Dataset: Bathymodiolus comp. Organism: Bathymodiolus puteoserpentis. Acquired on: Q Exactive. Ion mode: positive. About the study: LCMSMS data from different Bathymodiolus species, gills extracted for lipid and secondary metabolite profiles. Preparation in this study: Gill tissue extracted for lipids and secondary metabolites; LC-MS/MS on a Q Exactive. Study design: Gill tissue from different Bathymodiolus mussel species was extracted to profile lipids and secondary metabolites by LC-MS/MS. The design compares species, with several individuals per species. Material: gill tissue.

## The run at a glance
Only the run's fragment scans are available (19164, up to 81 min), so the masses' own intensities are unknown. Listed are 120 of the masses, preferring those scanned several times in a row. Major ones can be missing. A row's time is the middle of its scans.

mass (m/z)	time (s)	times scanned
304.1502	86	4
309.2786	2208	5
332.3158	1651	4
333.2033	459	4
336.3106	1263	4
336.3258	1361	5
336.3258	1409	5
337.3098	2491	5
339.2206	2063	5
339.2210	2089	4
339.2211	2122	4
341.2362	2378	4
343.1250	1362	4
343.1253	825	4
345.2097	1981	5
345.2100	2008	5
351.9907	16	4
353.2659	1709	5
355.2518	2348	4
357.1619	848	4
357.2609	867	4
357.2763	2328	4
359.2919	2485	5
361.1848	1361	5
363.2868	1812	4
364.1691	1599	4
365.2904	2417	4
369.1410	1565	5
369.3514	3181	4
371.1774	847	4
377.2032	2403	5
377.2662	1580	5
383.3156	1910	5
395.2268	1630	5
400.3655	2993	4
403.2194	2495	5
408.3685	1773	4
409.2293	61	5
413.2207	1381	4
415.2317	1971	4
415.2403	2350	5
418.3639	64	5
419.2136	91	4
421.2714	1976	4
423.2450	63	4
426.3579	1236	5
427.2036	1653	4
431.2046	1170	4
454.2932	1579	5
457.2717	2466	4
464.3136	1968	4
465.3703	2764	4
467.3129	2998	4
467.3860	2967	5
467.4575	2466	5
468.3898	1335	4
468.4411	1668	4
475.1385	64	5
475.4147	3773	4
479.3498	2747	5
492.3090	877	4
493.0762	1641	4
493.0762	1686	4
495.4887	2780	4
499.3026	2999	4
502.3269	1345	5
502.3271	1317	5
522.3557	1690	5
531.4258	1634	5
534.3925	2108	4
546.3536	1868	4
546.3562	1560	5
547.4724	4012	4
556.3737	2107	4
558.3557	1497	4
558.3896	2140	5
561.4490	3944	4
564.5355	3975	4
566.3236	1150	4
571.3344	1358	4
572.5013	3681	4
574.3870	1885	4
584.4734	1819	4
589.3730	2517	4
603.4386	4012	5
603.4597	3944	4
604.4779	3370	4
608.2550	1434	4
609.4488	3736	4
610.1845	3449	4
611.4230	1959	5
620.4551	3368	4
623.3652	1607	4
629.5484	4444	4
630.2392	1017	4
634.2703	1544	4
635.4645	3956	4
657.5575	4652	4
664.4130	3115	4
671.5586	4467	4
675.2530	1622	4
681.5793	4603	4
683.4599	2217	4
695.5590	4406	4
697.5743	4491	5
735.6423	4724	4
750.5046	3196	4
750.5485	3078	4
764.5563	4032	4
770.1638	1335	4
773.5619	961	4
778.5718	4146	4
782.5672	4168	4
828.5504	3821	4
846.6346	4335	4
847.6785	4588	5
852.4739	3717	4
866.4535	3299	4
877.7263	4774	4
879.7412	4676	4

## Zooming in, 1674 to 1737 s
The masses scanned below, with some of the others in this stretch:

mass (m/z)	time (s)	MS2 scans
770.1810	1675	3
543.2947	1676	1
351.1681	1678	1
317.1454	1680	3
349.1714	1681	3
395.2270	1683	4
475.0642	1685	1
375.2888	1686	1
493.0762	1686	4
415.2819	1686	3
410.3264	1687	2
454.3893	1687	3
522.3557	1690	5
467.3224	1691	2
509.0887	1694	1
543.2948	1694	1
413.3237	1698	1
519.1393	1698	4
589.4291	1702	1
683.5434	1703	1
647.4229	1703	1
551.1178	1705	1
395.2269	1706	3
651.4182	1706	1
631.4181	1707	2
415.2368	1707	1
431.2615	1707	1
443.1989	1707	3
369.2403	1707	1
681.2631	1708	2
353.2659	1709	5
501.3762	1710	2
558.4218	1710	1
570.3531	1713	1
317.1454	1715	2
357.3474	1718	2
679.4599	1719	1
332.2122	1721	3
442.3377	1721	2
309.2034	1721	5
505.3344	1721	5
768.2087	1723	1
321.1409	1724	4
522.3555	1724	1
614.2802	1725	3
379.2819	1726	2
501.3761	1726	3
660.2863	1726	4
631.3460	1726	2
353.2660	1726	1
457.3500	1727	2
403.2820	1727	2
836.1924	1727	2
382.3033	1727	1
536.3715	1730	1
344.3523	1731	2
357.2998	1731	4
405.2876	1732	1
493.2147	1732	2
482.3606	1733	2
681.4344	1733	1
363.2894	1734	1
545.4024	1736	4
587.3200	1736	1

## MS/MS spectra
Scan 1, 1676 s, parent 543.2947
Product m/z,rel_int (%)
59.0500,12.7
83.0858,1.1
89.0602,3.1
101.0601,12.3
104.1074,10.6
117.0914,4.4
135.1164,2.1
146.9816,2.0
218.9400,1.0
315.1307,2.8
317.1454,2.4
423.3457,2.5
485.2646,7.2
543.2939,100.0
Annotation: Fragments with one fitting formula: 117.0914 C6H13O2+, 104.1074 C5H14NO+, 101.0601 C5H9O2+, 89.0602 C4H9O2+, 83.0858 C6H11+, 59.0500 C3H7O+. Possible markers: 104.1074 (choline), 89.0602 (polyethylene glycol unit).

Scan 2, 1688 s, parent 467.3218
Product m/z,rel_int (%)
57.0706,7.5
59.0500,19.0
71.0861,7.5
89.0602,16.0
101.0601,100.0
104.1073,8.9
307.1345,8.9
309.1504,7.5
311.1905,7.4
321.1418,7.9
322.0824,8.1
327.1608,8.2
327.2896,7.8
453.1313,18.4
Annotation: Ion C23H47O9+, likely [M+H]+ of C23H46O9; structure open. A better scan would help confirm this.
Possible structures for C23H46O9 [M+H]+ (probability):
  CC(=O)OC(C)COC(C)COC(C)COC(C)COC(C)COC(C)COC(C)CO (in silico): 9%
  CC(=O)OCC(C)OCC(C)OCC(C)OCC(C)OCC(C)OCC(C)OCC(C)O (in silico): 3%
  other: 88%
Peaks:
  327.2896 = C20H39O3+
  101.0601 = C5H9O2+
  89.0602 = C4H9O2+
  71.0861 = C5H11+
  59.0500 = C3H7O+
  57.0706 = C4H9+

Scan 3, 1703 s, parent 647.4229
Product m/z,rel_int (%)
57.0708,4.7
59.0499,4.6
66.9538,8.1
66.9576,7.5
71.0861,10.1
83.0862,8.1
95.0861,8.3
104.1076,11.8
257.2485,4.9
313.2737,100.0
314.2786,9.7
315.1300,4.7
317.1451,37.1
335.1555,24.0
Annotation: Fragments with one fitting formula: 104.1076 C5H14NO+, 95.0861 C7H11+, 83.0862 C6H11+, 71.0861 C5H11+.

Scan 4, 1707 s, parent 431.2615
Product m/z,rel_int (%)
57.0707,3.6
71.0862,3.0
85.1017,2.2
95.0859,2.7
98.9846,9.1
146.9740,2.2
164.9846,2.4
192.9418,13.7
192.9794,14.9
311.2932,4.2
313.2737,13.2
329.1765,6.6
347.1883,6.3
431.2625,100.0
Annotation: Composition C20H40NaO8+; not identified further. Another ion of the same compound would help confirm this.

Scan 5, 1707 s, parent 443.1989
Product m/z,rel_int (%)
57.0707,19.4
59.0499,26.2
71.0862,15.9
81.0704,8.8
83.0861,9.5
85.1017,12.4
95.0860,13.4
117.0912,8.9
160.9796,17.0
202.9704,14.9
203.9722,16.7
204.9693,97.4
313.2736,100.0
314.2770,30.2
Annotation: Fragments with one fitting formula: 117.0912 C6H13O2+, 95.0860 C7H11+, 85.1017 C6H13+, 83.0861 C6H11+, 81.0704 C6H9+, 71.0862 C5H11+, 59.0499 C3H7O+, 57.0707 C4H9+.

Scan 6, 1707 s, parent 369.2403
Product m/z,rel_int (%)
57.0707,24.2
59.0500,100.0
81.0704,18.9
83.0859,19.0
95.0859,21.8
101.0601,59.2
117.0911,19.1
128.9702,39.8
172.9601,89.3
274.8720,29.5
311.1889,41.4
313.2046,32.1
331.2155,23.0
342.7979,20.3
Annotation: Fragments with one fitting formula: 117.0911 C6H13O2+, 101.0601 C5H9O2+, 95.0859 C7H11+, 83.0859 C6H11+, 81.0704 C6H9+, 57.0707 C4H9+.

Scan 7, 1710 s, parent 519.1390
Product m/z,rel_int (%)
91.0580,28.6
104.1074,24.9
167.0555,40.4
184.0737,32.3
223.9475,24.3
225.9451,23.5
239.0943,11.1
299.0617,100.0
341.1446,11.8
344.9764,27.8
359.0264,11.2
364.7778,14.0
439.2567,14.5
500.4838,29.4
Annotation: Fragments with one fitting formula: 104.1074 C5H14NO+. Possible markers: 104.1074 (choline).

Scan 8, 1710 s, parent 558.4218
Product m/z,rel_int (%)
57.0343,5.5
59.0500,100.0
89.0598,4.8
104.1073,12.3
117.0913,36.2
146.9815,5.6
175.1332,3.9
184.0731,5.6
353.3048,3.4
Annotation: [M+NH4]+ of C27H56O10; best candidate, uncertain: PPG (9), CC(O)COC(C)COC(C)COC(C)COC(C)COC(C)COC(C)COC(C)COC(C)CO.
Possible structures for C27H56O10 [M+NH4]+ (probability):
  PPG (9), CC(O)COC(C)COC(C)COC(C)COC(C)COC(C)COC(C)COC(C)COC(C)CO: 57%
  other: 43%
Peaks:
  117.0913 = C6H13O2+
  89.0598 = C4H9O2+
  59.0500 = C3H7O+
  57.0343 = C3H5O+

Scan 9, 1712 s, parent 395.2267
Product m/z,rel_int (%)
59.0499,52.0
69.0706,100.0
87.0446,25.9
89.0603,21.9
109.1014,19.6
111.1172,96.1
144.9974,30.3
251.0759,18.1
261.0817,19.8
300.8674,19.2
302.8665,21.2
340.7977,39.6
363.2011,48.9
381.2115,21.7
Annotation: Precursor loses CH4O to 363.2011. Fragments with one fitting formula: 111.1172 C8H15+, 109.1014 C8H13+, 89.0603 C4H9O2+, 87.0446 C4H7O2+, 69.0706 C5H9+, 59.0499 C3H7O+. Possible markers: 89.0603 (polyethylene glycol unit).

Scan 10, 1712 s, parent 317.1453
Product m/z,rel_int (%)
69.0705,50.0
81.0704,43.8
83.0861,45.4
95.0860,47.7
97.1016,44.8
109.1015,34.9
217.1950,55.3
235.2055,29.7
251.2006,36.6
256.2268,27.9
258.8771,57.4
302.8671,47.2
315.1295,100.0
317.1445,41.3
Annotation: Fragments with one fitting formula: 109.1015 C8H13+, 97.1016 C7H13+, 95.0860 C7H11+, 83.0861 C6H11+, 81.0704 C6H9+, 69.0705 C5H9+.

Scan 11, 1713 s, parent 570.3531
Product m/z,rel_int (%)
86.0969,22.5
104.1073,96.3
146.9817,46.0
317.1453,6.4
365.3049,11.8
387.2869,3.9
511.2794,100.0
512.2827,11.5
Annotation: A weak lead: LPC 20:2, C28H54NO7P, [M+Na]+.
Peaks:
  511.2794 = C25H45NaO7P+ loss of C3H9N
  146.9817 = C2H5NaO4P+
  104.1073 = C5H14NO+
  86.0969 = C5H12N+

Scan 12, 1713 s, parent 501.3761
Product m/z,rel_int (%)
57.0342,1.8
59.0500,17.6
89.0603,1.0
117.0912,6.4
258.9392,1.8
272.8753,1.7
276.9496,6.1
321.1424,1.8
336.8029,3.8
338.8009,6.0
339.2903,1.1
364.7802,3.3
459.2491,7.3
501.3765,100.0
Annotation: Tentative composition C26H54NaO7+. Another ion of the same compound would help confirm this.

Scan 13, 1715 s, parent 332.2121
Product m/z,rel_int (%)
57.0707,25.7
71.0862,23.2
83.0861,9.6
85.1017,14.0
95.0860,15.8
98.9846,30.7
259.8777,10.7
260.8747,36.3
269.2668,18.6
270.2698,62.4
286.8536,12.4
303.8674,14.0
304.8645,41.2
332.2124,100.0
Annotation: Fragments with one fitting formula: 95.0860 C7H11+, 85.1017 C6H13+, 83.0861 C6H11+, 71.0862 C5H11+, 57.0707 C4H9+.

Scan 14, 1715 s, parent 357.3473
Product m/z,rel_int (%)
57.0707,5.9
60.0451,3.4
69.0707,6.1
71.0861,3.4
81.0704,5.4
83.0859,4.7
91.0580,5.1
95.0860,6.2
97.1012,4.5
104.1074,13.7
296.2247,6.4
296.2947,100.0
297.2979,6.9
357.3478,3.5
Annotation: Tentative composition C21H45N2O2+.
Possible structures for C21H44N2O2 [M+H]+ (probability):
  3-(hexadecanoylamino)-N,N-dimethylpropan-1-amine oxide, CCCCCCCCCCCCCCCC(=O)NCCC[N+](C)(C)[O-]: 25%
  other: 75%
Peaks:
  357.3478 = C21H45N2O2+ (precursor)
  296.2947 = C19H38NO+ loss of C2H7NO
  104.1074 = C5H14NO+
  97.1012 = C7H13+
  95.0860 = C7H11+
  83.0859 = C6H11+
  81.0704 = C6H9+
  69.0707 = C5H9+
  57.0707 = C4H9+

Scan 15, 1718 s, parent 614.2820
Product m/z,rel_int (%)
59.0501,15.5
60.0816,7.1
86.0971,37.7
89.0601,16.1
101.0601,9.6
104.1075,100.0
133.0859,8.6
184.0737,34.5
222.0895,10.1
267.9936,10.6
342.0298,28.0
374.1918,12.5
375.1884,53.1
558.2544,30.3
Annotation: Fragments with one fitting formula: 104.1075 C5H14NO+, 101.0601 C5H9O2+, 89.0601 C4H9O2+, 86.0971 C5H12N+, 60.0816 C3H10N+. Possible markers: 104.1075 (choline), 89.0601 (polyethylene glycol unit).

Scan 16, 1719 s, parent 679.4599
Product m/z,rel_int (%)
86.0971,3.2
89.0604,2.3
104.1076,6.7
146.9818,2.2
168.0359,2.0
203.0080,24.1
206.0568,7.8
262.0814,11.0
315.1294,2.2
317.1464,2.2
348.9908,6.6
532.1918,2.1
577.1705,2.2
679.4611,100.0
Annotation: Fragments with one fitting formula: 104.1076 C5H14NO+, 89.0604 C4H9O2+, 86.0971 C5H12N+. Possible markers: 104.1076 (choline).

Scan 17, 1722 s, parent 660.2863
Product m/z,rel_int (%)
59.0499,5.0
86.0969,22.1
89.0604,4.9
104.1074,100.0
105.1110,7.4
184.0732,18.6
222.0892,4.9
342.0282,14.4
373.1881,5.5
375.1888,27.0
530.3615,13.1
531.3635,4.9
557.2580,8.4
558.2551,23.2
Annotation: Fragments with one fitting formula: 104.1074 C5H14NO+, 86.0969 C5H12N+, 59.0499 C3H7O+. Possible markers: 104.1074 (choline).

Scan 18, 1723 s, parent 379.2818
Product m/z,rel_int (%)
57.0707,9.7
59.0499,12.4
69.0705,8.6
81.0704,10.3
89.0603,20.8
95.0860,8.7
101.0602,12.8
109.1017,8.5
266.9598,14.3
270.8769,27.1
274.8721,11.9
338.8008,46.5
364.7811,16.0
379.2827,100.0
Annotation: Ion C21H40NaO4+, likely [M+Na]+ of C21H40O4; structure open.

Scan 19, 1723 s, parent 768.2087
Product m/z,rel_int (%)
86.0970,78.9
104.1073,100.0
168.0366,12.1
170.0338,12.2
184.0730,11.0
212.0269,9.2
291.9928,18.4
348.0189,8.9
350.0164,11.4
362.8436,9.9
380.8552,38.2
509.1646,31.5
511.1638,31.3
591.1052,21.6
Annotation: Fragments with one fitting formula: 104.1073 C5H14NO+, 86.0970 C5H12N+. Possible markers: 104.1073 (choline).

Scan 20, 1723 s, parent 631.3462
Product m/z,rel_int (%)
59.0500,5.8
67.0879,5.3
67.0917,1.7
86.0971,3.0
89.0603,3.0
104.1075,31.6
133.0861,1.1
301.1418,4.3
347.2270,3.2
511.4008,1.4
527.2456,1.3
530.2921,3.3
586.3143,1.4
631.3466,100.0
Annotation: Fragments with one fitting formula: 104.1075 C5H14NO+, 89.0603 C4H9O2+, 86.0971 C5H12N+. Possible markers: 104.1075 (choline).

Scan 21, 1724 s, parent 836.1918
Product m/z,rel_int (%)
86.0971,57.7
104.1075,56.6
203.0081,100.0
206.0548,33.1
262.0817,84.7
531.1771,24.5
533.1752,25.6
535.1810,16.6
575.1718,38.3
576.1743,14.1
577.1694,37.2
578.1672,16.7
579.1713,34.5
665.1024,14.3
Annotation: Fragments with one fitting formula: 104.1075 C5H14NO+, 86.0971 C5H12N+. Possible markers: 104.1075 (choline).

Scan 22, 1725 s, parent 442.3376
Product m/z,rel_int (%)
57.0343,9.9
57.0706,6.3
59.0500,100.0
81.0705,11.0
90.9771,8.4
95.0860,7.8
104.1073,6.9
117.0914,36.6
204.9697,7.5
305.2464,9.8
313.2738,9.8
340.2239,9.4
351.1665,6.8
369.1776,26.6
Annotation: Likely PPG (7), CC(O)COC(C)COC(C)COC(C)COC(C)COC(C)COC(C)CO or a close isomer (C21H44O8, [M+NH4]+).
Possible structures for C21H44O8 [M+NH4]+ (probability):
  PPG (7), CC(O)COC(C)COC(C)COC(C)COC(C)COC(C)COC(C)CO: 31%
  CC(O)COCC(C)OCC(C)OCC(C)OCC(C)OCC(C)OCC(C)O: 6%
  other: 63%
Peaks:
  313.2738 = C19H37O3+
  117.0914 = C6H13O2+
  95.0860 = C7H11+
  81.0705 = C6H9+
  59.0500 = C3H7O+
  57.0706 = C4H9+
  57.0343 = C3H5O+

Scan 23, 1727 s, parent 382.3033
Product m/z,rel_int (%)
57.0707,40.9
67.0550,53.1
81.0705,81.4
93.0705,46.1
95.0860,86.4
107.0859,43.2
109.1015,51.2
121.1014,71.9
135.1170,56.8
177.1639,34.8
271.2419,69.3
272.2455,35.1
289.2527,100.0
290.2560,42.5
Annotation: Tentative composition C23H41O4+. What was isolated is the M+1 isotope of that ion.

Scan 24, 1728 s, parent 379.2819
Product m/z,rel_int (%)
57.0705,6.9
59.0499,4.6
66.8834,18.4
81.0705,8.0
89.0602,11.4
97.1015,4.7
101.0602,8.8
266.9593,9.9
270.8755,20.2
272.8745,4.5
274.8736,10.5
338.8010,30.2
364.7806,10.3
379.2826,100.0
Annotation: Tentative composition C21H40NaO4+. A better scan would help confirm this.

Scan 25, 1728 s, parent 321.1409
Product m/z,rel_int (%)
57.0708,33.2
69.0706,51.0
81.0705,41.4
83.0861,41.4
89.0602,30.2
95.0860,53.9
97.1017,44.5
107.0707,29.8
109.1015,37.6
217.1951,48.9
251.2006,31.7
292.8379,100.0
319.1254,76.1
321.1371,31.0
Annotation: Fragments with one fitting formula: 109.1015 C8H13+, 107.0707 C4H11O3+, 97.1017 C7H13+, 95.0860 C7H11+, 89.0602 C4H9O2+, 83.0861 C6H11+, 81.0705 C6H9+, 69.0706 C5H9+. Possible markers: 89.0602 (polyethylene glycol unit).

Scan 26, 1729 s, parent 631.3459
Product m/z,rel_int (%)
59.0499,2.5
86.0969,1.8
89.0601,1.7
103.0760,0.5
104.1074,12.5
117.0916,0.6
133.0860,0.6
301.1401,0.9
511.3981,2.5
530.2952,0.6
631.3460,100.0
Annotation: Fragments with one fitting formula: 104.1074 C5H14NO+, 89.0601 C4H9O2+, 86.0969 C5H12N+, 59.0499 C3H7O+. Possible markers: 104.1074 (choline).

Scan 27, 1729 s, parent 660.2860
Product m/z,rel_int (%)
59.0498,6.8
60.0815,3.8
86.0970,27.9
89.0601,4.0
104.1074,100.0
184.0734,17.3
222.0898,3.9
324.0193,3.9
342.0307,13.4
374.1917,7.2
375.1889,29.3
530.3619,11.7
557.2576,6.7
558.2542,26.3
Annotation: Fragments with one fitting formula: 104.1074 C5H14NO+, 86.0970 C5H12N+, 59.0498 C3H7O+. Possible markers: 104.1074 (choline).

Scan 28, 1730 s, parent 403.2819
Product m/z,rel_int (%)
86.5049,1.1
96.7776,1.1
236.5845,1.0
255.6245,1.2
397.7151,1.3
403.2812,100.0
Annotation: Composition C23H40NaO4+; not identified further. Another ion of the same compound would help confirm this.

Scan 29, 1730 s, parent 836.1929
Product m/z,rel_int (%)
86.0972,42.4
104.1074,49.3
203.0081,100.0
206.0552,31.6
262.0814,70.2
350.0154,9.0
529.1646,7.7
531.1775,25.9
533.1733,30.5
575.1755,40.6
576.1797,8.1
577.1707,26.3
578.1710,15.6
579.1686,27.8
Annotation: Fragments with one fitting formula: 104.1074 C5H14NO+, 86.0972 C5H12N+. Possible markers: 104.1074 (choline), 86.0972 (leucine or isoleucine immonium).

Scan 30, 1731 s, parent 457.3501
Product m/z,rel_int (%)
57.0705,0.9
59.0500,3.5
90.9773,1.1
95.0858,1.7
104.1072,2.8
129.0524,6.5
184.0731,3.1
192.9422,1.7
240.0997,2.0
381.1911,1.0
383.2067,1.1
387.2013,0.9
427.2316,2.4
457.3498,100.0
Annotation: Fragments with one fitting formula: 104.1072 C5H14NO+, 95.0858 C7H11+, 57.0705 C4H9+. Possible markers: 104.1072 (choline).

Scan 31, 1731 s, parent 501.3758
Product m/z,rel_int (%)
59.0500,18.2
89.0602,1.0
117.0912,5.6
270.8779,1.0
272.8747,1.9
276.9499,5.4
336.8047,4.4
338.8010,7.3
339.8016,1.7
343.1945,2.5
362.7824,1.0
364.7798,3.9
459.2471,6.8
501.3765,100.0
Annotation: Tentative composition C26H54NaO7+. Another ion of the same compound would help confirm this.

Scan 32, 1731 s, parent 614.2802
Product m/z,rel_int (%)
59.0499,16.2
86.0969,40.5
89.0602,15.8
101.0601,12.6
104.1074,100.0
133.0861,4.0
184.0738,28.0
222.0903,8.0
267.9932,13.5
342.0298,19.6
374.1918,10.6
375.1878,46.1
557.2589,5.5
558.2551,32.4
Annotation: Fragments with one fitting formula: 104.1074 C5H14NO+, 101.0601 C5H9O2+, 89.0602 C4H9O2+, 86.0969 C5H12N+, 59.0499 C3H7O+. Possible markers: 104.1074 (choline), 89.0602 (polyethylene glycol unit).

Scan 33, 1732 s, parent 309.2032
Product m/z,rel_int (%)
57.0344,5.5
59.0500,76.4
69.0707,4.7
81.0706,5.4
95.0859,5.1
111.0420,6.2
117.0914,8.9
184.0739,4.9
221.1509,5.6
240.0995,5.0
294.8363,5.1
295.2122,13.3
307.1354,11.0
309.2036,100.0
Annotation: Ion C16H30NaO4+, likely [M+Na]+ of C16H30O4; structure open.
Possible structures for C16H30O4 [M+Na]+ (probability):
  3-butanoyloxydodecanoic acid, CCCCCCCCCC(CC(=O)O)OC(=O)CCC: 11%
  other: 89%
Peaks:
  309.2036 = C16H30NaO4+ (precursor)
  117.0914 = C6H13O2+
  111.0420 = C4H8NaO2+
  95.0859 = C7H11+
  81.0706 = C6H9+
  69.0707 = C5H9+
  59.0500 = C3H7O+
  57.0344 = C3H5O+

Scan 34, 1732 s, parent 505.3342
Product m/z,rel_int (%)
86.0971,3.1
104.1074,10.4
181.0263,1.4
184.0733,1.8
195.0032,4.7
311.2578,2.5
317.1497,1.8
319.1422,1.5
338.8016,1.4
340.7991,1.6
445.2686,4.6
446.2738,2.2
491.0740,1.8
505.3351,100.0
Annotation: Fragments with one fitting formula: 104.1074 C5H14NO+, 86.0971 C5H12N+. Possible markers: 104.1074 (choline).

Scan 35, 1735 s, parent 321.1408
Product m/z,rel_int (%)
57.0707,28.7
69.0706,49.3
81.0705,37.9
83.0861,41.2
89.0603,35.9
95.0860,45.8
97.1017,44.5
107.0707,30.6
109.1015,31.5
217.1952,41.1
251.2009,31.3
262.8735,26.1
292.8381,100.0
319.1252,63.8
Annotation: Fragments with one fitting formula: 109.1015 C8H13+, 107.0707 C4H11O3+, 97.1017 C7H13+, 95.0860 C7H11+, 89.0603 C4H9O2+, 83.0861 C6H11+, 81.0705 C6H9+, 69.0706 C5H9+, 57.0707 C4H9+. Possible markers: 89.0603 (polyethylene glycol unit).

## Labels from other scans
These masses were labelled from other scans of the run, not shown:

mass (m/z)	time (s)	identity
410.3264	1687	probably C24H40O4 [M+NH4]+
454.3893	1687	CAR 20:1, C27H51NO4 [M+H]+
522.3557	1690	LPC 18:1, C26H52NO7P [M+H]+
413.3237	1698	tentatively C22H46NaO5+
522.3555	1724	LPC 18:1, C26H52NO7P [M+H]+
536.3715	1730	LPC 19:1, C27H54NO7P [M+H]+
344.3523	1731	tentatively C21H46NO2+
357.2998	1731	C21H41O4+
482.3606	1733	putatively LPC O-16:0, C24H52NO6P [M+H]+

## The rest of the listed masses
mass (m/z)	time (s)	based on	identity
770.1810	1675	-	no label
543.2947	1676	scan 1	no label
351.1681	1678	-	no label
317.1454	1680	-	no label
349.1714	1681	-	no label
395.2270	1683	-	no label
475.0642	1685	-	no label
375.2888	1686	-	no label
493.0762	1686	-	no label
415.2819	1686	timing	probably [M+Na]+ of the molecule that gives 410.3264 (C24H40O4)
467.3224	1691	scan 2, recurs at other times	probably C23H46O9 [M+H]+ (perhaps background, or a peak's tail)
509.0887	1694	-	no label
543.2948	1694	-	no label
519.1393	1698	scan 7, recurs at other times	no label (perhaps background, or a peak's tail)
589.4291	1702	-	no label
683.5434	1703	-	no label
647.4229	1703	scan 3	no label
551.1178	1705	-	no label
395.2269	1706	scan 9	no label
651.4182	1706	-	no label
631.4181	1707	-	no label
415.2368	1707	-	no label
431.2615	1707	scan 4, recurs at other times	probably C20H40NaO8+ (perhaps background, or a peak's tail)
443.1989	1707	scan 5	no label
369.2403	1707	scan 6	no label
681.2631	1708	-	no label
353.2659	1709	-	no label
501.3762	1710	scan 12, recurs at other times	tentatively C26H54NaO7+ (perhaps background, or a peak's tail)
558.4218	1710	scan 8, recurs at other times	tentatively PPG (9), C27H56O10 [M+NH4]+, usually a lab contaminant (perhaps background, or a peak's tail)
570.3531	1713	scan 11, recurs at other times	tentatively LPC 20:2, C28H54NO7P [M+Na]+ (perhaps background, or a peak's tail)
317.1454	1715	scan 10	no label
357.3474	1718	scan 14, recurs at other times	tentatively C21H45N2O2+ (perhaps background, or a peak's tail)
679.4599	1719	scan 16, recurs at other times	no label (perhaps background, or a peak's tail)
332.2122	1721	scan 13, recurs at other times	no label (perhaps background, or a peak's tail)
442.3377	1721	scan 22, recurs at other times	likely PPG (7) or an isomer, C21H44O8 [M+NH4]+, usually a lab contaminant (perhaps background, or a peak's tail)
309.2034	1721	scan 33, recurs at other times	probably C16H30O4 [M+Na]+ (perhaps background, or a peak's tail)
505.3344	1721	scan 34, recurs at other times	no label (perhaps background, or a peak's tail)
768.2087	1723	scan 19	no label
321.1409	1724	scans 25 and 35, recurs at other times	no label (perhaps background, or a peak's tail)
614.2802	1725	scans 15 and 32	no label
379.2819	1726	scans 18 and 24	probably C21H40O4 [M+Na]+
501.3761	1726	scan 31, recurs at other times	tentatively C26H54NaO7+ (perhaps background, or a peak's tail)
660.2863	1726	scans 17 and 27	no label
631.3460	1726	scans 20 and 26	no label
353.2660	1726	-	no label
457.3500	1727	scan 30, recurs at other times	no label (perhaps background, or a peak's tail)
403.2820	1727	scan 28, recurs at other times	probably C23H40NaO4+ (perhaps background, or a peak's tail)
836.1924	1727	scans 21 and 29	no label
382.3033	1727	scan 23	perhaps an isotope peak of C23H41O4+
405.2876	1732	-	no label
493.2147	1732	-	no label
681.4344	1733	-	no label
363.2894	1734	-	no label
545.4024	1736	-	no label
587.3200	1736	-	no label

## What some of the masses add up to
- At 1687 s, 2 masses probably come from one molecule, C24H40O4: 410.3264 [M+NH4]+ and 415.2819 [M+Na]+.